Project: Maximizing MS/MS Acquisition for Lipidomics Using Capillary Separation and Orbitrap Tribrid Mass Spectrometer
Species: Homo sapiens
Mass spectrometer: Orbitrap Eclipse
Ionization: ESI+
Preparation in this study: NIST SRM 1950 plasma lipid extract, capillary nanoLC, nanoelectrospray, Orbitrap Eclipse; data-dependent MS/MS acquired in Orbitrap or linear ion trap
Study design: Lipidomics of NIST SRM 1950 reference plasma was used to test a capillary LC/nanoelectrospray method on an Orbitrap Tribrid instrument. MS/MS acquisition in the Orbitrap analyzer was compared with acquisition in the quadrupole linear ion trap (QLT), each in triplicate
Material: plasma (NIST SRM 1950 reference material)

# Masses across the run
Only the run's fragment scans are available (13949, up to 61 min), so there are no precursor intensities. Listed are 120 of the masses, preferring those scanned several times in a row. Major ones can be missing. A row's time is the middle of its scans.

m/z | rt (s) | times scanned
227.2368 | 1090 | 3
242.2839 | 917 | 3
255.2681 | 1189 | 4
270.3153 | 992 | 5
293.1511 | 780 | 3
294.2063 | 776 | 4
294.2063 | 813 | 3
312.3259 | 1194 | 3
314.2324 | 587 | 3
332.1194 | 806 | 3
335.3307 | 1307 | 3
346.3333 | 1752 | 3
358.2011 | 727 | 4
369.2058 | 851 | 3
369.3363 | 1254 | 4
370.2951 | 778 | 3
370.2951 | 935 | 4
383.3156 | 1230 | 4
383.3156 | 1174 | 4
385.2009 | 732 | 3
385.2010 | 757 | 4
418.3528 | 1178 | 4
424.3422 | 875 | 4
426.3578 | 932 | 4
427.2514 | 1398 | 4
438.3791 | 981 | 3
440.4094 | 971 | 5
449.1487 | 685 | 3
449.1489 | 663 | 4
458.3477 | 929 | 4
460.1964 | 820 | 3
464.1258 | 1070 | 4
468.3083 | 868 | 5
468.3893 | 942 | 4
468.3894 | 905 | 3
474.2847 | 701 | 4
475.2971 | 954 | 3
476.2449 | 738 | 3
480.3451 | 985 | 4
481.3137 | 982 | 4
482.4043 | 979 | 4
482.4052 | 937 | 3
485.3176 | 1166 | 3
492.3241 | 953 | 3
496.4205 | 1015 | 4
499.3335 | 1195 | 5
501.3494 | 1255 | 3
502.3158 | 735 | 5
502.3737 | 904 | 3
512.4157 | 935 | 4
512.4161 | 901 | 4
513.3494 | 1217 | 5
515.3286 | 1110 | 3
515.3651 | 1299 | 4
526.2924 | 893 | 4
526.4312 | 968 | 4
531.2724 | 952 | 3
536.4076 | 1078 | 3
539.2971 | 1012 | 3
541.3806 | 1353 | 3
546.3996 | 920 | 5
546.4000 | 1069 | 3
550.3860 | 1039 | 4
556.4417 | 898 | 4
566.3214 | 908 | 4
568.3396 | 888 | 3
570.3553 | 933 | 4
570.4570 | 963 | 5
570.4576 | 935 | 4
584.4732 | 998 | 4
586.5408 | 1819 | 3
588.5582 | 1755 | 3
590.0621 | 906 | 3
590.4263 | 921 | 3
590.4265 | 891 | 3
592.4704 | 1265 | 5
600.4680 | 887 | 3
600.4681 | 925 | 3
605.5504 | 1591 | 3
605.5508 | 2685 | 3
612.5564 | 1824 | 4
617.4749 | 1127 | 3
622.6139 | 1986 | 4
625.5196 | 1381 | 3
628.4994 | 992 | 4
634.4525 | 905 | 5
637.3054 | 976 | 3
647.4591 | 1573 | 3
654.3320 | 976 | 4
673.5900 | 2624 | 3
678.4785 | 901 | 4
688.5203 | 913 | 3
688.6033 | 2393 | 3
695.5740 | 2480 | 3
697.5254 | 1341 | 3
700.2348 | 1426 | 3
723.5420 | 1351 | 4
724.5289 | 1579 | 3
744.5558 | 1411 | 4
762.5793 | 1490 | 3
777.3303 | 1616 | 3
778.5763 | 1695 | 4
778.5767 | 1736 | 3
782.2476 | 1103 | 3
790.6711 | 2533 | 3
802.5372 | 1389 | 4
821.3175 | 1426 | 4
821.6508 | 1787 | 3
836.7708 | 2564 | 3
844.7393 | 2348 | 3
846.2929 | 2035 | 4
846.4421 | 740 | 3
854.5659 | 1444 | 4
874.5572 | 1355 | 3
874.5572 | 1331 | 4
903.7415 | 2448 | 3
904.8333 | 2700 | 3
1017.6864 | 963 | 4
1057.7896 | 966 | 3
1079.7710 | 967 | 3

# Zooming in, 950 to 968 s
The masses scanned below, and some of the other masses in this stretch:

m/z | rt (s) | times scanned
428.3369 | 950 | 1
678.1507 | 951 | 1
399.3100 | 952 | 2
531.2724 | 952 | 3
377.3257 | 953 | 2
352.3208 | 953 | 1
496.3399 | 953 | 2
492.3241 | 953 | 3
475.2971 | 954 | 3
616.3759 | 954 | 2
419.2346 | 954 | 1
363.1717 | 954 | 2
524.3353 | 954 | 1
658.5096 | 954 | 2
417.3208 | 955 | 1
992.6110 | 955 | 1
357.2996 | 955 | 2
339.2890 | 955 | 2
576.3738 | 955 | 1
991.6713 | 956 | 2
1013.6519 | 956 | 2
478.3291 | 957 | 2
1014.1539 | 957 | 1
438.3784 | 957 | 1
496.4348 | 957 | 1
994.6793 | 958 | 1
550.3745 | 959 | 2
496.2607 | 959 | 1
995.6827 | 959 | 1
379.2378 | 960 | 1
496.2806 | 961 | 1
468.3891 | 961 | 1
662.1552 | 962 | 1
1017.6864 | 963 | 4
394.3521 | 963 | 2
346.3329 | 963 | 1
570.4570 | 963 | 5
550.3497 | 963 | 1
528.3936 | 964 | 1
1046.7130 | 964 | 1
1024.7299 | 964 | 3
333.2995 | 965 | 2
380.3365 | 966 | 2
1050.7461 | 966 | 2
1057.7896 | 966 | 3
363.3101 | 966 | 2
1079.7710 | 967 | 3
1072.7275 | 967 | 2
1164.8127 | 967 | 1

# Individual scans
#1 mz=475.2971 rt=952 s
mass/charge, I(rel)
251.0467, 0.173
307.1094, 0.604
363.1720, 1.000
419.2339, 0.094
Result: Ion C28H44O4P+, likely [M+H]+ of C28H43O4P; structure open. Estimated probability 0.99. Likely class: Organic phosphoric acids and derivatives.
Peak formulas, by exact mass: 251.0467: C12H12O4P+ | 307.1094: C16H20O4P+ | 363.1720: C20H28O4P+ | 419.2339: C24H36O4P+
Ranked candidates for C28H43O4P [M+H]+: bis(2,4-ditert-butylphenyl) hydrogen phosphate, CC(C)(C)c1ccc(OP(=O)(O)Oc2ccc(C(C)(C)C)cc2C(C)(C)C)c(C(C)(C)C)c1 0.36 | none of these 0.64

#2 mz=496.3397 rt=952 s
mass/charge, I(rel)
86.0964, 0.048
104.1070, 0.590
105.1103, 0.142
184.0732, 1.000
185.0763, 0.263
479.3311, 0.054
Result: LPC 16:0, C24H50NO7P, [M+H]+; lysophosphatidylcholine by its class-specific fragments. The spectrum gives chain length, not branching or attachment site.
Peak formulas, by exact mass: 86.0964: C5H12N+ | 104.1070: C5H14NO+ | 184.0732: C5H15NO4P+

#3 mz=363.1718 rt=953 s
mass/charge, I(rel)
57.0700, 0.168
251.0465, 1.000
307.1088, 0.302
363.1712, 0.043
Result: Composition C20H28O4P+; not identified further. Estimated probability 0.96. Likely class: Organic phosphoric acids and derivatives. May be an in-source fragment.
Peak formulas, by exact mass: 57.0700: C4H9+ | 251.0465: C12H12O4P+ | 307.1088: C16H20O4P+ | 363.1712: C20H28O4P+ (precursor)

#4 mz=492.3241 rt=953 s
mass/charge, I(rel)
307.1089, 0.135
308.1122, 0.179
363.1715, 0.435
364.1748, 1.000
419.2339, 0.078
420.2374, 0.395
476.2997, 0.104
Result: Elutes with scan 1, and together they fit one molecule, C28H43O4P, as [M+H]+ there and [M+NH4]+ here. That would make the ion C28H47NO4P+.

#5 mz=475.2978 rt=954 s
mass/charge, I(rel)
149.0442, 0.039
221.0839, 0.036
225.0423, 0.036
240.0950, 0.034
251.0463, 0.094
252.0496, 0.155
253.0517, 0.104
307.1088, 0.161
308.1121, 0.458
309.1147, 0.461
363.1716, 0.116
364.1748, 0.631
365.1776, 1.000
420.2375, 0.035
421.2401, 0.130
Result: Composition C28H44O4P+; not identified further. This scan alone may not settle the call. Some main peaks are unassigned, so the spectrum may be mixed.

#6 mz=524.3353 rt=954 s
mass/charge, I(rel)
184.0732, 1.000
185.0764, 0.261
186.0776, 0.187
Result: Ion C25H51NO8P+, likely [M+H]+ of C25H50NO8P; structure open. Estimated probability 0.97. Likely class: Glycerophospholipids.
Peak formulas, by exact mass: 184.0732: C5H15NO4P+

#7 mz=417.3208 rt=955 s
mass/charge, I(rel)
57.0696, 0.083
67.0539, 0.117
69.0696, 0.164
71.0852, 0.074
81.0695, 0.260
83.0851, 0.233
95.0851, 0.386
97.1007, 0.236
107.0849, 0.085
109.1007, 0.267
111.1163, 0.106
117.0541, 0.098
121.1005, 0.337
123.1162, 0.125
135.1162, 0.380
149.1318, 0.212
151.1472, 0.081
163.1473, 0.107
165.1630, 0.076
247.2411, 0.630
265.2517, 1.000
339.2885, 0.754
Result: Ion C23H45O6+, likely [M+H]+ of C23H44O6; structure open. Estimated probability 0.99.
Peak formulas, by exact mass: 57.0696: C4H9+ | 67.0539: C5H7+ | 69.0696: C5H9+ | 71.0852: C5H11+ | 81.0695: C6H9+ | 83.0851: C6H11+ | 95.0851: C7H11+ | 97.1007: C7H13+ | 107.0849: C8H11+ | 109.1007: C8H13+ | 111.1163: C8H15+ | 117.0541: C5H9O3+ | 121.1005: C9H13+ | 123.1162: C9H15+ | 135.1162: C10H15+ | 149.1318: C11H17+ | 151.1472: C11H19+ | 163.1473: C12H19+ | 165.1630: C12H21+ | 265.2517: C18H33O+ | 339.2885: C21H39O3+

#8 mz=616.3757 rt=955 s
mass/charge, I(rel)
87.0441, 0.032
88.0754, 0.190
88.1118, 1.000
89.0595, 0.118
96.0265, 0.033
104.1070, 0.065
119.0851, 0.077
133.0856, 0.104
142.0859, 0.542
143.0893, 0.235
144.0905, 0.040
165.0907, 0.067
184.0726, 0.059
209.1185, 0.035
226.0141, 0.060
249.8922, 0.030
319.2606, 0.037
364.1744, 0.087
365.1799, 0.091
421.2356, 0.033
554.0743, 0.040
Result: Fragments with one fitting formula: 165.0907 C10H13O2+, 142.0859 C7H12NO2+, 133.0856 C6H13O3+, 119.0851 C9H11+, 104.1070 C5H14NO+, 89.0595 C4H9O2+, 88.1118 C5H14N+, 88.0754 C4H10NO+.

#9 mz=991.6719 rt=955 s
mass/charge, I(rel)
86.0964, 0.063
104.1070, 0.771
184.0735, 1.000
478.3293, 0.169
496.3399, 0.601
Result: Composition C48H101N2O14P2+; not identified further. Estimated probability 0.98. Likely class: Glycerophospholipids.
Peak formulas, by exact mass: 86.0964: C5H12N+ | 104.1070: C5H14NO+ | 184.0735: C5H15NO4P+

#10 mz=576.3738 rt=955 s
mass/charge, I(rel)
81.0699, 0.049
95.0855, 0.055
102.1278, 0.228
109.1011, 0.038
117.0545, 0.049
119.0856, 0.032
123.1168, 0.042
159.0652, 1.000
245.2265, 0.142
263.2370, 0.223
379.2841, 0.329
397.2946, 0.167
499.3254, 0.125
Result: Composition C29H54NO10+; not identified further. Estimated probability 1.00.
Peak formulas, by exact mass: 81.0699: C6H9+ | 95.0855: C7H11+ | 117.0545: C5H9O3+ | 123.1168: C9H15+ | 159.0652: C7H11O4+ | 245.2265: C18H29+ | 263.2370: C18H31O+ | 379.2841: C23H39O4+ | 397.2946: C23H41O5+ | 499.3254: C27H47O8+

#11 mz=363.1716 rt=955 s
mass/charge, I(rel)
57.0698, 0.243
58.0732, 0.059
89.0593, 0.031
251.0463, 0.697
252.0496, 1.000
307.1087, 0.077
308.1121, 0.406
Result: Best ion formula, uncertain: C20H28O4P+. May be an in-source fragment. Some main peaks are unassigned, so the spectrum may be mixed.

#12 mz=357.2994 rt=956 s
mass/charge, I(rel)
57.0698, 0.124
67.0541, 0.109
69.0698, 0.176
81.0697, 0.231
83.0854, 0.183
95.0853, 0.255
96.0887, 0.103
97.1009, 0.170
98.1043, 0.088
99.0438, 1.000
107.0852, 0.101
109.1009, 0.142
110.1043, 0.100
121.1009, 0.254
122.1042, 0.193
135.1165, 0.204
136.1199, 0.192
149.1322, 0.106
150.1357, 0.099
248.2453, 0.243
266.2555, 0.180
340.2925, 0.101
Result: [M+H]+ of MG 18:1, C21H40O4. Estimated probability 0.92.
Peak formulas, by exact mass: 57.0698: C4H9+ | 67.0541: C5H7+ | 69.0698: C5H9+ | 81.0697: C6H9+ | 83.0854: C6H11+ | 95.0853: C7H11+ | 97.1009: C7H13+ | 99.0438: C5H7O2+ | 107.0852: C8H11+ | 109.1009: C8H13+ | 121.1009: C9H13+ | 135.1165: C10H15+ | 149.1322: C11H17+

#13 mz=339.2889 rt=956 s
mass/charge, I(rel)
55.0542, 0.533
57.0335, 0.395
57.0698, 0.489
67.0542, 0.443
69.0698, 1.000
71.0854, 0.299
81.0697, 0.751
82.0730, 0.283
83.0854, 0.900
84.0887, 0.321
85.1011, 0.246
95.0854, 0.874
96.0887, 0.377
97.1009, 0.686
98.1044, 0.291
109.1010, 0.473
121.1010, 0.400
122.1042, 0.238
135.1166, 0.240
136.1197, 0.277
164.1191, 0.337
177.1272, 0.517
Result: Composition C21H39O3+; not identified further. Estimated probability 1.00. Likely class: Glycerolipids.
Peak formulas, by exact mass: 55.0542: C4H7+ | 57.0335: C3H5O+ | 57.0698: C4H9+ | 67.0542: C5H7+ | 69.0698: C5H9+ | 71.0854: C5H11+ | 81.0697: C6H9+ | 83.0854: C6H11+ | 85.1011: C6H13+ | 95.0854: C7H11+ | 97.1009: C7H13+ | 109.1010: C8H13+ | 121.1010: C9H13+ | 135.1166: C10H15+ | 164.1191: C11H16O+• | 177.1272: C12H17O+

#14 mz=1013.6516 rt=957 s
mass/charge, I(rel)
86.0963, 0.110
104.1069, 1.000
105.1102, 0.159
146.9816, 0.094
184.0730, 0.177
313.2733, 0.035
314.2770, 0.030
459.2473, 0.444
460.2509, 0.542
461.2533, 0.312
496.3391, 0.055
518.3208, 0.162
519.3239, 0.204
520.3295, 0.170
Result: Composition C48H100N2NaO14P2+; not identified further. Estimated probability 0.99. Likely class: Glycerophospholipids.
Peak formulas, by exact mass: 86.0963: C5H12N+ | 104.1069: C5H14NO+ | 146.9816: C2H5NaO4P+ | 518.3208: C24H50NNaO7P+

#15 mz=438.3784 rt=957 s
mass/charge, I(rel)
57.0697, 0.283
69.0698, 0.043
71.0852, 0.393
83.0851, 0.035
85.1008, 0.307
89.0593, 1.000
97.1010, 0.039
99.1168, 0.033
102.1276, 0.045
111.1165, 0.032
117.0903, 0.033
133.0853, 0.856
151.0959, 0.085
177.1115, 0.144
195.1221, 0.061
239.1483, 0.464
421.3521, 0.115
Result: Ion C23H52NO6+, likely [M+NH4]+ of C23H48O6; structure open. Estimated probability 0.99. Likely class: Organooxygen compounds.
Peak formulas, by exact mass: 57.0697: C4H9+ | 69.0698: C5H9+ | 71.0852: C5H11+ | 85.1008: C6H13+ | 151.0959: C6H15O4+ | 195.1221: C8H19O5+ | 239.1483: C10H23O6+ | 421.3521: C23H49O6+

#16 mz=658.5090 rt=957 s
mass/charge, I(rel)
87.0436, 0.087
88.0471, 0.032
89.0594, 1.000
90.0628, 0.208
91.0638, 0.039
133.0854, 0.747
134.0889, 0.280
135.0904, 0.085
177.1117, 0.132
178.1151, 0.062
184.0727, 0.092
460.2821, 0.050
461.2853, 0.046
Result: Ion C33H72NO11+, likely [M+NH4]+ of C33H68O11; structure open. Estimated probability 0.73. Likely class: Organooxygen compounds.
Peak formulas, by exact mass: 87.0436: C4H7O2+ | 89.0594: C4H9O2+ | 133.0854: C6H13O3+ | 177.1117: C8H17O4+
Ranked candidates for C33H68O11 [M+NH4]+: CCCCCCCCCCCC(C)OCCOCCOCCOCCOCCOCCOCCOCCOCCOCCO 0.21 | C13-Alcohol-10-ethoxylate, CCCCCCCCCCCCCOCCOCCOCCOCCOCCOCCOCCOCCOCCOCCO 0.17 | none of these 0.62

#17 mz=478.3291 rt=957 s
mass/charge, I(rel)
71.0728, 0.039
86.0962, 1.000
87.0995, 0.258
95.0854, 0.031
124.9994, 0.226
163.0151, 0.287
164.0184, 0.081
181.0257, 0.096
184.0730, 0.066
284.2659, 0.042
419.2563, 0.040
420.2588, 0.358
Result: Probably LPC 16:0, C24H50NO7P, as [M+H-H2O]+. Estimated probability 0.79.
Peak formulas, by exact mass: 86.0962: C5H12N+ | 124.9994: C2H6O4P+ | 163.0151: C5H8O4P+ | 181.0257: C5H10O5P+ | 184.0730: C5H15NO4P+

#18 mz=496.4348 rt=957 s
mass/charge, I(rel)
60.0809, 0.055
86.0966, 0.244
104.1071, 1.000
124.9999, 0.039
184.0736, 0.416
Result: Fragments with one fitting formula: 104.1071 C5H14NO+, 86.0966 C5H12N+, 60.0809 C3H10N+. Possible markers: 104.1071 (choline).

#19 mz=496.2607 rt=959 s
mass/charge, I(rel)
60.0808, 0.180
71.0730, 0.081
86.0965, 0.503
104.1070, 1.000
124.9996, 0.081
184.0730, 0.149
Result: Formula candidates: C29H39NO4P+, score 0.71. The first would be C29H38NO4P as [M+H]+. If C29H39NO4P+: assigned product ions: 184.0730 C5H15NO4P+, 124.9996 C2H6O4P+, 104.1070 C5H14NO+, 86.0965 C5H12N+, 60.0808 C3H10N+.

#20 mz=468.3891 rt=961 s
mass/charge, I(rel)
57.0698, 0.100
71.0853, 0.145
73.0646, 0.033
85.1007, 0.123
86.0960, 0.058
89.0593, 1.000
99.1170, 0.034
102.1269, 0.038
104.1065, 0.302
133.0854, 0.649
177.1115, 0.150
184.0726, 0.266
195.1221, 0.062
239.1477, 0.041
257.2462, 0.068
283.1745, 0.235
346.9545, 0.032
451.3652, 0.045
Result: Composition C24H54NO7+; not identified further. Estimated probability 0.91. Likely class: Organooxygen compounds.
Peak formulas, by exact mass: 57.0698: C4H9+ | 71.0853: C5H11+ | 85.1007: C6H13+ | 195.1221: C8H19O5+ | 239.1477: C10H23O6+ | 257.2462: C16H33O2+ | 283.1745: C12H27O7+

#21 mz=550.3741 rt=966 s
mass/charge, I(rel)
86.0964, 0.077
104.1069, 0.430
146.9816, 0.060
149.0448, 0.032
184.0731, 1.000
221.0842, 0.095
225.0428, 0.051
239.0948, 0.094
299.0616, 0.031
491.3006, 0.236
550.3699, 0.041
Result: Mass differences fit C3H9N to 491.3006. Fragments with one fitting formula: 104.1069 C5H14NO+, 86.0964 C5H12N+. Possible markers: 104.1069 (choline).

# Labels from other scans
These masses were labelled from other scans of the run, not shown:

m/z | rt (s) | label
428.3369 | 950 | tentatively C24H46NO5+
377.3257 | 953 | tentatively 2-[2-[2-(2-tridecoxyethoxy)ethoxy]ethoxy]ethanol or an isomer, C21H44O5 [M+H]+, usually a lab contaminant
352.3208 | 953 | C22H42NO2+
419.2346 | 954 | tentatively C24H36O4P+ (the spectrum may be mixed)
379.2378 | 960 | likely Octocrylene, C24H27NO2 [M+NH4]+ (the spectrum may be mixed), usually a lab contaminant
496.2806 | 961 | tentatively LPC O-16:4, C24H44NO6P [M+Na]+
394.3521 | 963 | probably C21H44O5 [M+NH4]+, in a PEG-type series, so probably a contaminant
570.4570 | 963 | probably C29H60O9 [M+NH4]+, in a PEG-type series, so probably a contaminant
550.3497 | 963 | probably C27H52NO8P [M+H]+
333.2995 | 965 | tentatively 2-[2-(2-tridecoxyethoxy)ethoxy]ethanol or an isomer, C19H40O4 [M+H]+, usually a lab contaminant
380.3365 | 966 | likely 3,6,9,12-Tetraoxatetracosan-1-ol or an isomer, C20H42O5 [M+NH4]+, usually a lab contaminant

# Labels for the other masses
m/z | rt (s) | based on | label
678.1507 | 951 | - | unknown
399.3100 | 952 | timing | probably [M+H-H2O]+ of the molecule that gives 417.3208 (C23H44O6)
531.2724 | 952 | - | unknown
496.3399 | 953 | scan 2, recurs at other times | LPC 16:0, C24H50NO7P [M+H]+ (perhaps background, or a peak's tail)
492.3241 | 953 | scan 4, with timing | probably [M+NH4]+ of the molecule that gives 475.2971 (C28H43O4P)
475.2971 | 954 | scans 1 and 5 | probably C28H43O4P [M+H]+
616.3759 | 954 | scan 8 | unknown
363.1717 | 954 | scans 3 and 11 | C20H28O4P+
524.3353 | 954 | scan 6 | probably C25H50NO8P [M+H]+
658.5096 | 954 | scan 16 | probably C33H68O11 [M+NH4]+
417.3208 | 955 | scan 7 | probably C23H44O6 [M+H]+
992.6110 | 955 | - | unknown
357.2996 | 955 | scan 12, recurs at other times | MG 18:1, C21H40O4 [M+H]+ (perhaps background, or a peak's tail)
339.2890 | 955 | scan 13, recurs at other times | C21H39O3+ (perhaps background, or a peak's tail)
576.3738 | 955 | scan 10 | C29H54NO10+
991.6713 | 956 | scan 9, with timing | probably [2M+H]+ of the molecule that gives 478.3291 (likely LPC 16:0)
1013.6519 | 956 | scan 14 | C48H100N2NaO14P2+
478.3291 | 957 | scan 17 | likely LPC 16:0, C24H50NO7P [M+H-H2O]+
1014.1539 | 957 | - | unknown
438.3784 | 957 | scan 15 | probably C23H48O6 [M+NH4]+
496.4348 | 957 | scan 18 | unknown
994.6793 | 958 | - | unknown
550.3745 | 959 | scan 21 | unknown
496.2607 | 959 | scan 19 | unknown
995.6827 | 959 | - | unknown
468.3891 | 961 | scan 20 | C24H54NO7+
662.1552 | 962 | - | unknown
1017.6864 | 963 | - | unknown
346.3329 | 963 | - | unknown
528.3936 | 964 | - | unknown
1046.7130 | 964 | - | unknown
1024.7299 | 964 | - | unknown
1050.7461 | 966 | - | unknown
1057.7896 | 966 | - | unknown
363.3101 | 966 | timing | probably [M+H]+ of the molecule that gives 380.3365 (likely 3,6,9,12-Tetraoxatetracosan-1-ol or an isomer), usually a lab contaminant
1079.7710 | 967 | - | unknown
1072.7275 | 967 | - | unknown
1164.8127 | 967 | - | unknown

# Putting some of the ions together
- At 954 s, 2 masses probably come from one molecule, C28H43O4P: 475.2971 [M+H]+ and 492.3241 [M+NH4]+.
- At 955 s, 2 masses probably come from one molecule, C23H44O6: 417.3208 [M+H]+ and 399.3100 [M+H-H2O]+.
- At 957 s, 2 masses probably come from one molecule, likely LPC 16:0 (C24H50NO7P): 478.3291 [M+H-H2O]+ and 991.6713 [2M+H]+.
- At 966 s, 2 masses probably come from one molecule, likely 3,6,9,12-Tetraoxatetracosan-1-ol or an isomer (C20H42O5), usually a lab contaminant: 380.3365 [M+NH4]+ and 363.3101 [M+H]+.